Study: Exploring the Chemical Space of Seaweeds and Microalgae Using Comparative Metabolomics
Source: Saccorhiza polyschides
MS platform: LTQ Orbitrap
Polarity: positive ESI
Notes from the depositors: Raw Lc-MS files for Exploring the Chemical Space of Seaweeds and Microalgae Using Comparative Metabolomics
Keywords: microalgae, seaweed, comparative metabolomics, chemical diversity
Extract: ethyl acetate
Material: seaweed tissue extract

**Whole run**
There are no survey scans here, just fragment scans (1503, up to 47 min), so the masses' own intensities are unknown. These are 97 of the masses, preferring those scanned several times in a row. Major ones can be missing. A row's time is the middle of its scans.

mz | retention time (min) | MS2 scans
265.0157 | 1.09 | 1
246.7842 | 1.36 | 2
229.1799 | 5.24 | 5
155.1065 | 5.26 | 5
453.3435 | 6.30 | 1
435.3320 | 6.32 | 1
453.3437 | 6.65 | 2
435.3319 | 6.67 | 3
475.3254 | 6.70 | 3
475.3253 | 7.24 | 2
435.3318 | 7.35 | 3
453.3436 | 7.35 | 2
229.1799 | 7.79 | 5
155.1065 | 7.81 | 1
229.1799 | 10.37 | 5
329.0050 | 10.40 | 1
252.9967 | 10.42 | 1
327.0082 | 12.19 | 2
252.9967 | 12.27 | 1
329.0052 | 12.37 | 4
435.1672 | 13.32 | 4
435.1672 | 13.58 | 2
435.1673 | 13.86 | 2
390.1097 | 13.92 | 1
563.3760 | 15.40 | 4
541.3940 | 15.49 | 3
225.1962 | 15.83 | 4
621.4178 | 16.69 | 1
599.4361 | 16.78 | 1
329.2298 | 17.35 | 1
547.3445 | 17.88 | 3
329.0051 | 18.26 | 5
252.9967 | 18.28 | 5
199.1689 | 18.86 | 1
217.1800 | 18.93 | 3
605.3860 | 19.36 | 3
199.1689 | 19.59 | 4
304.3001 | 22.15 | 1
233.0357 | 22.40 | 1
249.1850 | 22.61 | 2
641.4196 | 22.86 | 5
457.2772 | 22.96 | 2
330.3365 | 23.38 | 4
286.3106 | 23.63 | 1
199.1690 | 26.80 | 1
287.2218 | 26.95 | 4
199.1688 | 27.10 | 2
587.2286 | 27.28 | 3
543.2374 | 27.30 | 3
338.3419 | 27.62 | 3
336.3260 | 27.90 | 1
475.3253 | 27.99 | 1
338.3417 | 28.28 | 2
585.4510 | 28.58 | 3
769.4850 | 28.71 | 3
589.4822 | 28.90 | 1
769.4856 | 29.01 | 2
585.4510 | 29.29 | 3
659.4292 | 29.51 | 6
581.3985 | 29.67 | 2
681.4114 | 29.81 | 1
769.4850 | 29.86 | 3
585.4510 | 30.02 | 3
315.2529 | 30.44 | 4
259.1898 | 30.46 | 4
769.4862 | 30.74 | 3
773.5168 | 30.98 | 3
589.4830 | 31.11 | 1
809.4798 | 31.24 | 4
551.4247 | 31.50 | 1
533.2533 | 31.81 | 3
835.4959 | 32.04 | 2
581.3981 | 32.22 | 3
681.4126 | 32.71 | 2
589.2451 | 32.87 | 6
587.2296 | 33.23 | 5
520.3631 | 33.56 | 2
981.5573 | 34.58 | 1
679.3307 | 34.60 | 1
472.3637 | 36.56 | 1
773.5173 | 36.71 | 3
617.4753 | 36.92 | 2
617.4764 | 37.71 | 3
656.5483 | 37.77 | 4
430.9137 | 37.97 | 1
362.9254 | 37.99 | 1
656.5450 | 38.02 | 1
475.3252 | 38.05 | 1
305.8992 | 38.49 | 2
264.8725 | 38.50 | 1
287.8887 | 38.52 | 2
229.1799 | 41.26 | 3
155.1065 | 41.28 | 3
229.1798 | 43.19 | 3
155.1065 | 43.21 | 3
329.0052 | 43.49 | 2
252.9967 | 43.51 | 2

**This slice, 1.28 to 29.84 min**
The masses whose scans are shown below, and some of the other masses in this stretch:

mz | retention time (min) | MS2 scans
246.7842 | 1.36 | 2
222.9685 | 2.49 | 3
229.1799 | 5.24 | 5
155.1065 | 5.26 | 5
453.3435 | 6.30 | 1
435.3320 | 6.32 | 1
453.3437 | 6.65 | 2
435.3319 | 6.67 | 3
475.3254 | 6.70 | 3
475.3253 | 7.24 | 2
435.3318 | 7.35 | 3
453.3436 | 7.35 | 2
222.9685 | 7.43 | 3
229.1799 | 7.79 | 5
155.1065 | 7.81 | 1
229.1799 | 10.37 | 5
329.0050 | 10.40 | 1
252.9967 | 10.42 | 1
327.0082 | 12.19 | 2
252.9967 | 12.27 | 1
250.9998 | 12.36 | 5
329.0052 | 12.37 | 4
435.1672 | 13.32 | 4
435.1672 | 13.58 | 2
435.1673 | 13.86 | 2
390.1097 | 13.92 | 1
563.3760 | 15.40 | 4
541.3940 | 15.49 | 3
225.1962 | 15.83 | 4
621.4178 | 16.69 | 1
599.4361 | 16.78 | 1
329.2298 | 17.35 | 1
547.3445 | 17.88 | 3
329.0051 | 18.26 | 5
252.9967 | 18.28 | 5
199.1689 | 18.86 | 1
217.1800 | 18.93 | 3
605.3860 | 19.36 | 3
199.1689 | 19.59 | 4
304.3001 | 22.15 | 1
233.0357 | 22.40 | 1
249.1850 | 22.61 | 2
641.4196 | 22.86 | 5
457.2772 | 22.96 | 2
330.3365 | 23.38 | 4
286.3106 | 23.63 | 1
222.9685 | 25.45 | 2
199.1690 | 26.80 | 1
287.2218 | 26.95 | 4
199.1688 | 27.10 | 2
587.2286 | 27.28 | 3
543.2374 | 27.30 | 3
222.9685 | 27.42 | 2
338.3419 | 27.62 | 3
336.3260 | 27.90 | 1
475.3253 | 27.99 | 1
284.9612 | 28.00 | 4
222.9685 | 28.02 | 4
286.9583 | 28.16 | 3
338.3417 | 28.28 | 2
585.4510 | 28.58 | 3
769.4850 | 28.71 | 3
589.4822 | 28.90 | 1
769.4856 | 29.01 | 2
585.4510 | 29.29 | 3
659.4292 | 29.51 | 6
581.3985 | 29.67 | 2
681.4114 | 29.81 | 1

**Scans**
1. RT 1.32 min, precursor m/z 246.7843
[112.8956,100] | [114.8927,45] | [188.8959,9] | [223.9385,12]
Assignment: Likely inorganic or metal-containing ion.

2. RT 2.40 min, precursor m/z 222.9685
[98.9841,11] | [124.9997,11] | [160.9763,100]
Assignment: Best ion formula, uncertain: C4H10Cl2O4P+. Likely class: Organic phosphoric acids and derivatives. Possibly formed in the source.

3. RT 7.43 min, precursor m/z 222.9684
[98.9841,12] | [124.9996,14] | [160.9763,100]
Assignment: Best ion formula, uncertain: C4H10Cl2O4P+. Possibly formed in the source.

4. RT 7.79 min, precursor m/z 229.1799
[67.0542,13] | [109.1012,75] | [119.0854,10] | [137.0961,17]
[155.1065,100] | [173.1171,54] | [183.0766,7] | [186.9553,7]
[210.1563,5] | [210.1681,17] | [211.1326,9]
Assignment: Ion C13H25O3+, likely [M+H]+ of C13H24O3; structure open.
Peak assignments: m/z 67.0542 C5H7+; m/z 109.1012 C8H13+; m/z 119.0854 C9H11+; m/z 155.1065 C9H15O2+ loss of C4H10O; m/z 173.1171 C9H17O3+ loss of C4H8

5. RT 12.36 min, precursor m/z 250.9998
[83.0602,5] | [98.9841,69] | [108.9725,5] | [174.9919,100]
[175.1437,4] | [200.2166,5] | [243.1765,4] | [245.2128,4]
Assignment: Composition C6H14Cl2O4P+; not identified further. Possibly formed in the source.

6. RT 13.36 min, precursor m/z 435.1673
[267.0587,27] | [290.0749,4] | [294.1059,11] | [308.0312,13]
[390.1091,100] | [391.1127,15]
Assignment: Mass differences fit C2H7N to 390.1091. Formula candidates: C18H28N4NaO5S+ 0.11.

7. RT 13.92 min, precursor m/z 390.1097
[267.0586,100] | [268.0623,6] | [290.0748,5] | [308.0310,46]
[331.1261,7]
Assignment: Formula candidates: C16H21N3NaO5S+ 0.08.

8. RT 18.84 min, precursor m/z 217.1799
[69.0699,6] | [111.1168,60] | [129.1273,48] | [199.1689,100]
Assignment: Ion C12H25O3+, likely [M+H]+ of C12H24O3; structure open.
Peak assignments: m/z 69.0699 C5H9+; m/z 111.1168 C8H15+; m/z 129.1273 C8H17O+ loss of C4H8O2; m/z 199.1689 C12H23O2+ loss of H2O
Possible structures for C12H24O3 [M+H]+ (probability): CC(C)C(=O)OCC(C)(C)C(O)C(C)C 0.10; 3-hydroxy-2,4,4-trimethylpentyl 2-methylpropanoate, CC(C)C(=O)OCC(C)C(O)C(C)(C)C 0.03; something else 0.87

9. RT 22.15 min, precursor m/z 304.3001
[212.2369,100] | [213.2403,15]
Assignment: Composition C21H38N+; not identified further. Likely class: Benzene and substituted derivatives.
Peak assignments: m/z 212.2369 C14H30N+ loss of C7H8

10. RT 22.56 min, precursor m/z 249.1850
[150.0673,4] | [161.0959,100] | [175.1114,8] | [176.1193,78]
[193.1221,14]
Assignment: Composition C16H25O2+; not identified further.
Peak assignments: m/z 161.0959 C11H13O+ loss of C5H12O; m/z 175.1114 C12H15O+ loss of C4H10O; m/z 176.1193 C12H16O+•; m/z 193.1221 C12H17O2+ loss of C4H8

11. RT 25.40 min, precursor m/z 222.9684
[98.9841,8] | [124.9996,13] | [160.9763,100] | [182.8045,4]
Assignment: Best ion formula, uncertain: C4H10Cl2O4P+. Likely class: Organic phosphoric acids and derivatives. Possibly formed in the source.

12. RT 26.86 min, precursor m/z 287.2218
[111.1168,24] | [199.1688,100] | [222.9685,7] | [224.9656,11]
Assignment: Ion C16H31O4+, likely [M+H]+ of C16H30O4; structure open.
Peak assignments: m/z 111.1168 C8H15+; m/z 199.1688 C12H23O2+ loss of C4H8O2
Possible structures for C16H30O4 [M+H]+ (probability): 2,2,4-Trimethyl-1,3-pentadienol diisobutyrate, CC(C)C(=O)OCC(C)(C)C(OC(=O)C(C)C)C(C)C 0.19; CCCOC(=O)C(C)(C)CCC(C)(C)C(=O)OCCC (in silico) 0.04; dipropyl 2-(2-methylpropyl)-2-propan-2-ylpropanedioate, CCCOC(=O)C(CC(C)C)(C(=O)OCCC)C(C)C 0.03; something else 0.74

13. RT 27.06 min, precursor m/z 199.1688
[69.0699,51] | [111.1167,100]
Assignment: Composition C12H23O2+; not identified further.
Peak assignments: m/z 69.0699 C5H9+; m/z 111.1167 C8H15+ loss of C4H8O2

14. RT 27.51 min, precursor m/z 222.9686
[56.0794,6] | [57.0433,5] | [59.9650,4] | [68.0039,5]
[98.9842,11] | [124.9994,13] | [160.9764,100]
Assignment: Best ion formula, uncertain: C4H10Cl2O4P+. Likely class: Organic phosphoric acids and derivatives. Possibly formed in the source.

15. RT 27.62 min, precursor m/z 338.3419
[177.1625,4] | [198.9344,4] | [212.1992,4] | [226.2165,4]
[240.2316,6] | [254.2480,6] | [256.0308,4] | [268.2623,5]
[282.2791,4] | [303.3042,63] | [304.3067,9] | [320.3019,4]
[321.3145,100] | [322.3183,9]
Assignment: Composition C22H44NO+; not identified further.
Peak assignments: m/z 226.2165 C14H28NO+; m/z 240.2316 C15H30NO+ loss of C7H14; m/z 254.2480 C16H32NO+ loss of C6H12; m/z 282.2791 C18H36NO+ loss of C4H8; m/z 303.3042 C22H39+ loss of H2O + NH3; m/z 321.3145 C22H41O+ loss of NH3

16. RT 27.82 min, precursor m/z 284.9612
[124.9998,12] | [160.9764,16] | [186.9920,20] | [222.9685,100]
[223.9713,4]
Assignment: Tentatively Tris(2-chloroethyl) phosphate, O=P(OCCCl)(OCCCl)OCCCl or a related isomer (C6H12Cl3O4P, [M+H]+).
Possible structures for C6H12Cl3O4P [M+H]+ (probability): Tris(2-chloroethyl) phosphate, O=P(OCCCl)(OCCCl)OCCCl 0.43; something else 0.57

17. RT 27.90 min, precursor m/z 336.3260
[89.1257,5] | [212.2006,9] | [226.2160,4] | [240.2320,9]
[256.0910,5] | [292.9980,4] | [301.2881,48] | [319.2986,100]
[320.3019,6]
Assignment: Composition C22H42NO+; not identified further.
Peak assignments: m/z 212.2006 C13H26NO+; m/z 226.2160 C14H28NO+; m/z 240.2320 C15H30NO+ loss of C7H12; m/z 301.2881 C22H37+ loss of H2O + NH3; m/z 319.2986 C22H39O+ loss of NH3

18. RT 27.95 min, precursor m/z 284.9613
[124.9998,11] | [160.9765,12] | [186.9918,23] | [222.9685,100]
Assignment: Best ion formula, uncertain: C6H13Cl3O4P+. This spectrum alone may not be enough to confirm it.
Possible structures for C6H12Cl3O4P [M+H]+ (probability): Tris(2-chloroethyl) phosphate, O=P(OCCCl)(OCCCl)OCCCl 0.51; something else 0.49

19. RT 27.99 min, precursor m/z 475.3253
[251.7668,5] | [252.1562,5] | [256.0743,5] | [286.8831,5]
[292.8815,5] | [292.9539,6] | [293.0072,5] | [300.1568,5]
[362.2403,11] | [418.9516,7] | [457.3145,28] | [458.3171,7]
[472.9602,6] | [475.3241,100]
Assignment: Mass differences fit H2O to 457.3145. Formula candidates: C24H44N4NaO4+ 0.21.

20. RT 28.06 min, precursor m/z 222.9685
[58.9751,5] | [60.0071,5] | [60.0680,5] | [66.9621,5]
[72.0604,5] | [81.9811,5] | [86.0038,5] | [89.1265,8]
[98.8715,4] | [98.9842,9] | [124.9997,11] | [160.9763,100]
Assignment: Best ion formula, uncertain: C4H10Cl2O4P+. Likely class: Organic phosphoric acids and derivatives. Possibly formed in the source.

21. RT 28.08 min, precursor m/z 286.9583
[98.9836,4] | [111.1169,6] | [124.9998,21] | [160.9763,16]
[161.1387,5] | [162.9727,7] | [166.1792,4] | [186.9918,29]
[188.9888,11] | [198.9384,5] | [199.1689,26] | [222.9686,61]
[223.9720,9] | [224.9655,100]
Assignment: Composition C6H13Cl3O4P+; not identified further. What was isolated is the M+2 isotope of that ion.

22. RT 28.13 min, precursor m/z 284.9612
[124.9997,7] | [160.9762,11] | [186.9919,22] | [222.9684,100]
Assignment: Best ion formula, uncertain: C6H13Cl3O4P+. This spectrum alone may not be enough to confirm it.
Possible structures for C6H12Cl3O4P [M+H]+ (probability): Tris(2-chloroethyl) phosphate, O=P(OCCCl)(OCCCl)OCCCl 0.51; something else 0.49

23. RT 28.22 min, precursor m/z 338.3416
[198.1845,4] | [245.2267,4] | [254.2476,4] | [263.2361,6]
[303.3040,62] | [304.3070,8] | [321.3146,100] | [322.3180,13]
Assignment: Composition C22H44NO+; not identified further.
Peak assignments: m/z 198.1845 C12H24NO+; m/z 254.2476 C16H32NO+ loss of C6H12; m/z 303.3040 C22H39+ loss of H2O + NH3; m/z 321.3146 C22H41O+ loss of NH3

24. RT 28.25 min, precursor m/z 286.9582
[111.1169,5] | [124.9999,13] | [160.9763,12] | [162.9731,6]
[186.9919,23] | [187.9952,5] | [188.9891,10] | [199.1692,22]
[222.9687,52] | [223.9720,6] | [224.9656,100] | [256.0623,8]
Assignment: Likely inorganic or metal-containing ion.

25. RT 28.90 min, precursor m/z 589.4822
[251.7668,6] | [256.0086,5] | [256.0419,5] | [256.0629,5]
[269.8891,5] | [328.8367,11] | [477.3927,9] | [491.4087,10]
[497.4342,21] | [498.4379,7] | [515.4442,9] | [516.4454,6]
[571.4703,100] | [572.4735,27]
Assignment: Best ion formula, uncertain: C37H65O5+.
Peak assignments: m/z 477.3927 C30H53O4+; m/z 491.4087 C31H55O4+ loss of C6H10O; m/z 497.4342 C34H57O2+ loss of C3H8O3; m/z 571.4703 C37H63O4+ loss of H2O

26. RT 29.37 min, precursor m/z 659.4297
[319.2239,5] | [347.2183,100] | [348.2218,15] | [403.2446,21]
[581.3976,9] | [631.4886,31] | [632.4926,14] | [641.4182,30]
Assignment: Composition C42H59O6+; not identified further. This scan alone may not settle the call.

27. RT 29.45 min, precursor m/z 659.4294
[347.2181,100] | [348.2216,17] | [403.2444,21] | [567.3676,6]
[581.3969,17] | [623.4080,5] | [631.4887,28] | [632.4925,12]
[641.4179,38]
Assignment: Composition C42H59O6+; not identified further. This scan alone may not settle the call. Much of the strong signal is not assigned to this ion.

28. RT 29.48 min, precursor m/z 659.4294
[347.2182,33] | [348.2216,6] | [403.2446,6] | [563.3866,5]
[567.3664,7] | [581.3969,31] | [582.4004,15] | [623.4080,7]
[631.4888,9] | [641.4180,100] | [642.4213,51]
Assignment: Composition C42H59O6+; not identified further.

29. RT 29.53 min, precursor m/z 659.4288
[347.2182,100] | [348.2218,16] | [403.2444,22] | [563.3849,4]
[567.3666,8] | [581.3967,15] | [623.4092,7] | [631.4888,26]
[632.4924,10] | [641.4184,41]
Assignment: Composition C42H59O6+; not identified further. This scan alone may not settle the call.

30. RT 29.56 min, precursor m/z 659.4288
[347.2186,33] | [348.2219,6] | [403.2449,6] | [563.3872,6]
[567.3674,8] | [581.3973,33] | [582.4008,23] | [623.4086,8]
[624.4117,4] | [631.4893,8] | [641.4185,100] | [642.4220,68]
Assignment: [M+H]+ of C42H58O6; best candidate, uncertain: Fucoxanthin, CC(=O)OC1CC(C)(C)C(=C=CC(C)=CC=CC(C)=CC=CC=C(C)C=CC=C(C)C(=O)CC23OC2(C)CC(O)CC3(C)C)C(C)(O)C1. Likely class: Prenol lipids.
Peak assignments: m/z 563.3872 C40H51O2+; m/z 567.3674 C35H51O6+ loss of C7H8; m/z 581.3973 C40H53O3+ loss of C2H6O3; m/z 623.4086 C42H55O4+ loss of 2 H2O; m/z 641.4185 C42H57O5+ loss of H2O
Possible structures for C42H58O6 [M+H]+ (probability): Fucoxanthin, CC(=O)OC1CC(C)(C)C(=C=CC(C)=CC=CC(C)=CC=CC=C(C)C=CC=C(C)C(=O)CC23OC2(C)CC(O)CC3(C)C)C(C)(O)C1 0.67; CC(=O)OC1CC(O)C(=C=C(C)C(C)=CC=CC(C)=CC=CC=C(C)C=CC=C(C)C(=O)CC23OC2(C)CC(O)CC3(C)C)C(C)(C)C1 0.04; CC(=O)OC1CC(C)(C)C(=CCC(C)=CC=CC(C)=CC=CC=C(C)C=CC=C(C)C(=O)CC23OC2(C)CC(O)CC32CC2)C(C)(O)C1 0.03; something else 0.26

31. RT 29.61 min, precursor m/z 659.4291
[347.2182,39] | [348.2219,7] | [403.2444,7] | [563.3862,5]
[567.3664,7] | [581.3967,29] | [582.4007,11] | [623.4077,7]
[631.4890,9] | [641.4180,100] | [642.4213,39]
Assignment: Composition C42H59O6+; not identified further.

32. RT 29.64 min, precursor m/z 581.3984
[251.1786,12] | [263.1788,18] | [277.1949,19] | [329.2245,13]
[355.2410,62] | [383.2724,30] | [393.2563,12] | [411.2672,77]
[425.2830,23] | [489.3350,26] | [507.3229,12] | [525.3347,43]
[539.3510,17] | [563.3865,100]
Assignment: Ion C40H53O3+, likely [M+H]+ of C40H52O3; structure open. Likely class: Prenol lipids.
Peak assignments: m/z 251.1786 C19H23+; m/z 263.1788 C20H23+; m/z 277.1949 C21H25+; m/z 355.2410 C27H31+; m/z 383.2724 C29H35+; m/z 411.2672 C30H35O+; m/z 425.2830 C31H37O+; m/z 489.3350 C33H45O3+ loss of C7H8; m/z 525.3347 C36H45O3+ loss of C4H8; m/z 539.3510 C37H47O3+ loss of C3H6

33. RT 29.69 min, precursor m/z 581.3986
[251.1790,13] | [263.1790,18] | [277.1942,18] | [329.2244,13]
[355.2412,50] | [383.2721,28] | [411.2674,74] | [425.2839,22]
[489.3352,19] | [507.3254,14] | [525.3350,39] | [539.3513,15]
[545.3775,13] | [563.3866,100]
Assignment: Ion C40H53O3+, likely [M+H]+ of C40H52O3; structure open.
Peak assignments: m/z 251.1790 C19H23+; m/z 263.1790 C20H23+; m/z 277.1942 C21H25+; m/z 355.2412 C27H31+; m/z 411.2674 C30H35O+; m/z 425.2839 C31H37O+; m/z 489.3352 C33H45O3+ loss of C7H8; m/z 507.3254 C36H43O2+ loss of C4H10O; m/z 525.3350 C36H45O3+ loss of C4H8; m/z 539.3513 C37H47O3+ loss of C3H6; m/z 545.3775 C40H49O+ loss of 2 H2O

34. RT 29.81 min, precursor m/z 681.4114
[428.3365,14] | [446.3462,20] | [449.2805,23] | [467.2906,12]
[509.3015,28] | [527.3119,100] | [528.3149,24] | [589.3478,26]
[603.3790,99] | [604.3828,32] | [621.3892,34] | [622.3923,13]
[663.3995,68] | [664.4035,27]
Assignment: [M+Na]+ of C42H58O6; best candidate, uncertain: Fucoxanthin, CC(=O)OC1CC(C)(C)C(=C=CC(C)=CC=CC(C)=CC=CC=C(C)C=CC=C(C)C(=O)CC23OC2(C)CC(O)CC3(C)C)C(C)(O)C1.

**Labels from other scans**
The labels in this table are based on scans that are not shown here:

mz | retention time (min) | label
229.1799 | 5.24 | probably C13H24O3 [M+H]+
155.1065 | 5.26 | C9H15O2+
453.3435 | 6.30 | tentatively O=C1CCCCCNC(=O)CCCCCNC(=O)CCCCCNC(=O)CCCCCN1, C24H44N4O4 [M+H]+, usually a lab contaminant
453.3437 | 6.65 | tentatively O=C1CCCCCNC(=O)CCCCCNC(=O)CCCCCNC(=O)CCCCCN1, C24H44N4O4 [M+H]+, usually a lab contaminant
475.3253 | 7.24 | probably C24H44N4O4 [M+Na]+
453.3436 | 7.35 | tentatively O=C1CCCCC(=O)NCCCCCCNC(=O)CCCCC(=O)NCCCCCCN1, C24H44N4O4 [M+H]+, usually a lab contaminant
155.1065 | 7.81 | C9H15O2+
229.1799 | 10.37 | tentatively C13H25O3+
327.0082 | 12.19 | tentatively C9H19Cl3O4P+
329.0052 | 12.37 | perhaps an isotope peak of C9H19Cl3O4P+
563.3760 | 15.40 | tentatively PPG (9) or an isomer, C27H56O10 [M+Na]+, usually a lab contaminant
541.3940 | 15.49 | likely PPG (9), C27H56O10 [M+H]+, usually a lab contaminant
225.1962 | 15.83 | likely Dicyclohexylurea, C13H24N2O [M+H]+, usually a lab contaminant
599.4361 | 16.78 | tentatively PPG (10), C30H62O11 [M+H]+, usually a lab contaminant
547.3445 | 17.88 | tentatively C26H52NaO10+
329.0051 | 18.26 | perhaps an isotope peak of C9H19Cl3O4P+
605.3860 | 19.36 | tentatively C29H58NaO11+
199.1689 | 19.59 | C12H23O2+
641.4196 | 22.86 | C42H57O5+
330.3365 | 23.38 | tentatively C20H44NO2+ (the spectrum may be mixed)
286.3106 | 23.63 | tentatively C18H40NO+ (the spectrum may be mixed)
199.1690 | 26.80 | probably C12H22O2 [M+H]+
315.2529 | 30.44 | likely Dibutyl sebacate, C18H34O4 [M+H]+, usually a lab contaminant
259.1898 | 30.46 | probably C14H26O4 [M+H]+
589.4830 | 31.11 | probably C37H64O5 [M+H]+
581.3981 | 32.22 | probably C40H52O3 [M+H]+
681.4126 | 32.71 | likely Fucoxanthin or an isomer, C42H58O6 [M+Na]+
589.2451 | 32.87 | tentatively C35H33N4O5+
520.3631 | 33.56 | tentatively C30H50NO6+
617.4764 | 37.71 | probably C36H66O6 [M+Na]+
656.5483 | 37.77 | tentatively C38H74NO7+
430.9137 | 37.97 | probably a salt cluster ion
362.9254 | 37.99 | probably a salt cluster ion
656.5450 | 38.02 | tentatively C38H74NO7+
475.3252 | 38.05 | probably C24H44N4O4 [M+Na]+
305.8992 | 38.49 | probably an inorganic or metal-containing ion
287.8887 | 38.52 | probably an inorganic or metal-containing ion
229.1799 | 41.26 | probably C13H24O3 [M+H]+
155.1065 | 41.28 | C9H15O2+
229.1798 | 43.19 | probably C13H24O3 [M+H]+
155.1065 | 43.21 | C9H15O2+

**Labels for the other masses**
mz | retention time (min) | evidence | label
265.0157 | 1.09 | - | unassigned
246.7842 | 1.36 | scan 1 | probably an inorganic or metal-containing ion
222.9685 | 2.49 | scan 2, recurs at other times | tentatively C4H10Cl2O4P+ (perhaps background, or a peak's tail)
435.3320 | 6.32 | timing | probably [M+H-H2O]+ of the molecule that gives 453.3435 (tentatively O=C1CCCCCNC(=O)CCCCCNC(=O)CCCCCNC(=O)CCCCCN1), usually a lab contaminant
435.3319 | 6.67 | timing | probably [M+H-H2O]+ of the molecule that gives 453.3437 (tentatively O=C1CCCCCNC(=O)CCCCCNC(=O)CCCCCNC(=O)CCCCCN1), usually a lab contaminant
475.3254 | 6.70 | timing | probably [M+Na]+ of the molecule that gives 453.3437 (tentatively O=C1CCCCCNC(=O)CCCCCNC(=O)CCCCCNC(=O)CCCCCN1), usually a lab contaminant
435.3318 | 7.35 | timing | probably [M+H-H2O]+ of the molecule that gives 453.3436 (tentatively O=C1CCCCC(=O)NCCCCCCNC(=O)CCCCC(=O)NCCCCCCN1), usually a lab contaminant
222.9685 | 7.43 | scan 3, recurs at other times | tentatively C4H10Cl2O4P+ (perhaps background, or a peak's tail)
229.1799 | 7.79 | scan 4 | probably C13H24O3 [M+H]+
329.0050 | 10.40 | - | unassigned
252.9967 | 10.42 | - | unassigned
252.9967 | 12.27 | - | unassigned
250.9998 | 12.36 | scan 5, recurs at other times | probably C6H14Cl2O4P+ (perhaps background, or a peak's tail)
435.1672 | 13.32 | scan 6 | unassigned
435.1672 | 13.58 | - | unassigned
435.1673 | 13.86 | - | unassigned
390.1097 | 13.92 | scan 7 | unassigned
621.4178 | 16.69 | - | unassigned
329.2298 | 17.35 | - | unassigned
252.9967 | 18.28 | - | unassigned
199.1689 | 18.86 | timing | probably [M+H-H2O]+ of the molecule that gives 217.1800 (C12H24O3)
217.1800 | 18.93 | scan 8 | probably C12H24O3 [M+H]+
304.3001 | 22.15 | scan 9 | C21H38N+
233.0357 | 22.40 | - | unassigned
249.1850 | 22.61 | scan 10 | C16H25O2+
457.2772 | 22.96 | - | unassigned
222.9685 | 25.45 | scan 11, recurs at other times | tentatively C4H10Cl2O4P+ (perhaps background, or a peak's tail)
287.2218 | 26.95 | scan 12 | probably C16H30O4 [M+H]+
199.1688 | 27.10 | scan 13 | C12H23O2+
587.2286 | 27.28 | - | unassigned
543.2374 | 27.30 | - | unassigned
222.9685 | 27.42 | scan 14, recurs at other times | tentatively C4H10Cl2O4P+ (perhaps background, or a peak's tail)
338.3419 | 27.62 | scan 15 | C22H44NO+
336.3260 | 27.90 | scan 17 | C22H42NO+
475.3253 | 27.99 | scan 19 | unassigned
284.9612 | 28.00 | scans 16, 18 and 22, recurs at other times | tentatively Tris(2-chloroethyl) phosphate or an isomer, C6H12Cl3O4P [M+H]+, usually a lab contaminant (perhaps background, or a peak's tail)
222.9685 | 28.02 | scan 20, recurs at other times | tentatively C4H10Cl2O4P+ (perhaps background, or a peak's tail)
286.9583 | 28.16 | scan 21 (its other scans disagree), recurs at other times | perhaps an isotope peak of C6H13Cl3O4P+ (perhaps background, or a peak's tail)
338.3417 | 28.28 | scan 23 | C22H44NO+
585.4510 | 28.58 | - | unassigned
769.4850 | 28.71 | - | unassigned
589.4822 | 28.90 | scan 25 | tentatively C37H65O5+
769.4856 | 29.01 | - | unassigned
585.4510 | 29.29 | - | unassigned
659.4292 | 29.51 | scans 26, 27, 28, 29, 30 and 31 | tentatively Fucoxanthin, C42H58O6 [M+H]+
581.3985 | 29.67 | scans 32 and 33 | probably C40H52O3 [M+H]+
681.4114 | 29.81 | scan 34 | tentatively Fucoxanthin, C42H58O6 [M+Na]+
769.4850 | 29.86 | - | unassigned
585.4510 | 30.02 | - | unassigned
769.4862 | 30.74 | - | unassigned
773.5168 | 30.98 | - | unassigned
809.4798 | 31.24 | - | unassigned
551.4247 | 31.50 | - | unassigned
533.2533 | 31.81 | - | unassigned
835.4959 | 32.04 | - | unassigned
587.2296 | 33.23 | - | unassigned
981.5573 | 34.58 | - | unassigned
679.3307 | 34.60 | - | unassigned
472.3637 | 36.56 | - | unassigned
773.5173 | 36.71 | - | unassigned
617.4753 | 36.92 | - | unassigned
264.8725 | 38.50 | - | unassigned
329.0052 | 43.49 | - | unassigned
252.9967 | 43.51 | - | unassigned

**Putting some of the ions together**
- At 6.30 min, 2 masses probably come from one molecule, tentatively O=C1CCCCCNC(=O)CCCCCNC(=O)CCCCCNC(=O)CCCCCN1 (C24H44N4O4), usually a lab contaminant: 453.3435 [M+H]+ and 435.3320 [M+H-H2O]+.
- At 6.65 min, 3 masses probably come from one molecule, tentatively O=C1CCCCCNC(=O)CCCCCNC(=O)CCCCCNC(=O)CCCCCN1 (C24H44N4O4), usually a lab contaminant: 453.3437 [M+H]+, 475.3254 [M+Na]+ and 435.3319 [M+H-H2O]+.
- At 7.35 min, 2 masses probably come from one molecule, tentatively O=C1CCCCC(=O)NCCCCCCNC(=O)CCCCC(=O)NCCCCCCN1 (C24H44N4O4), usually a lab contaminant: 453.3436 [M+H]+ and 435.3318 [M+H-H2O]+.
- At 18.93 min, 2 masses probably come from one molecule, C12H24O3: 217.1800 [M+H]+ and 199.1689 [M+H-H2O]+.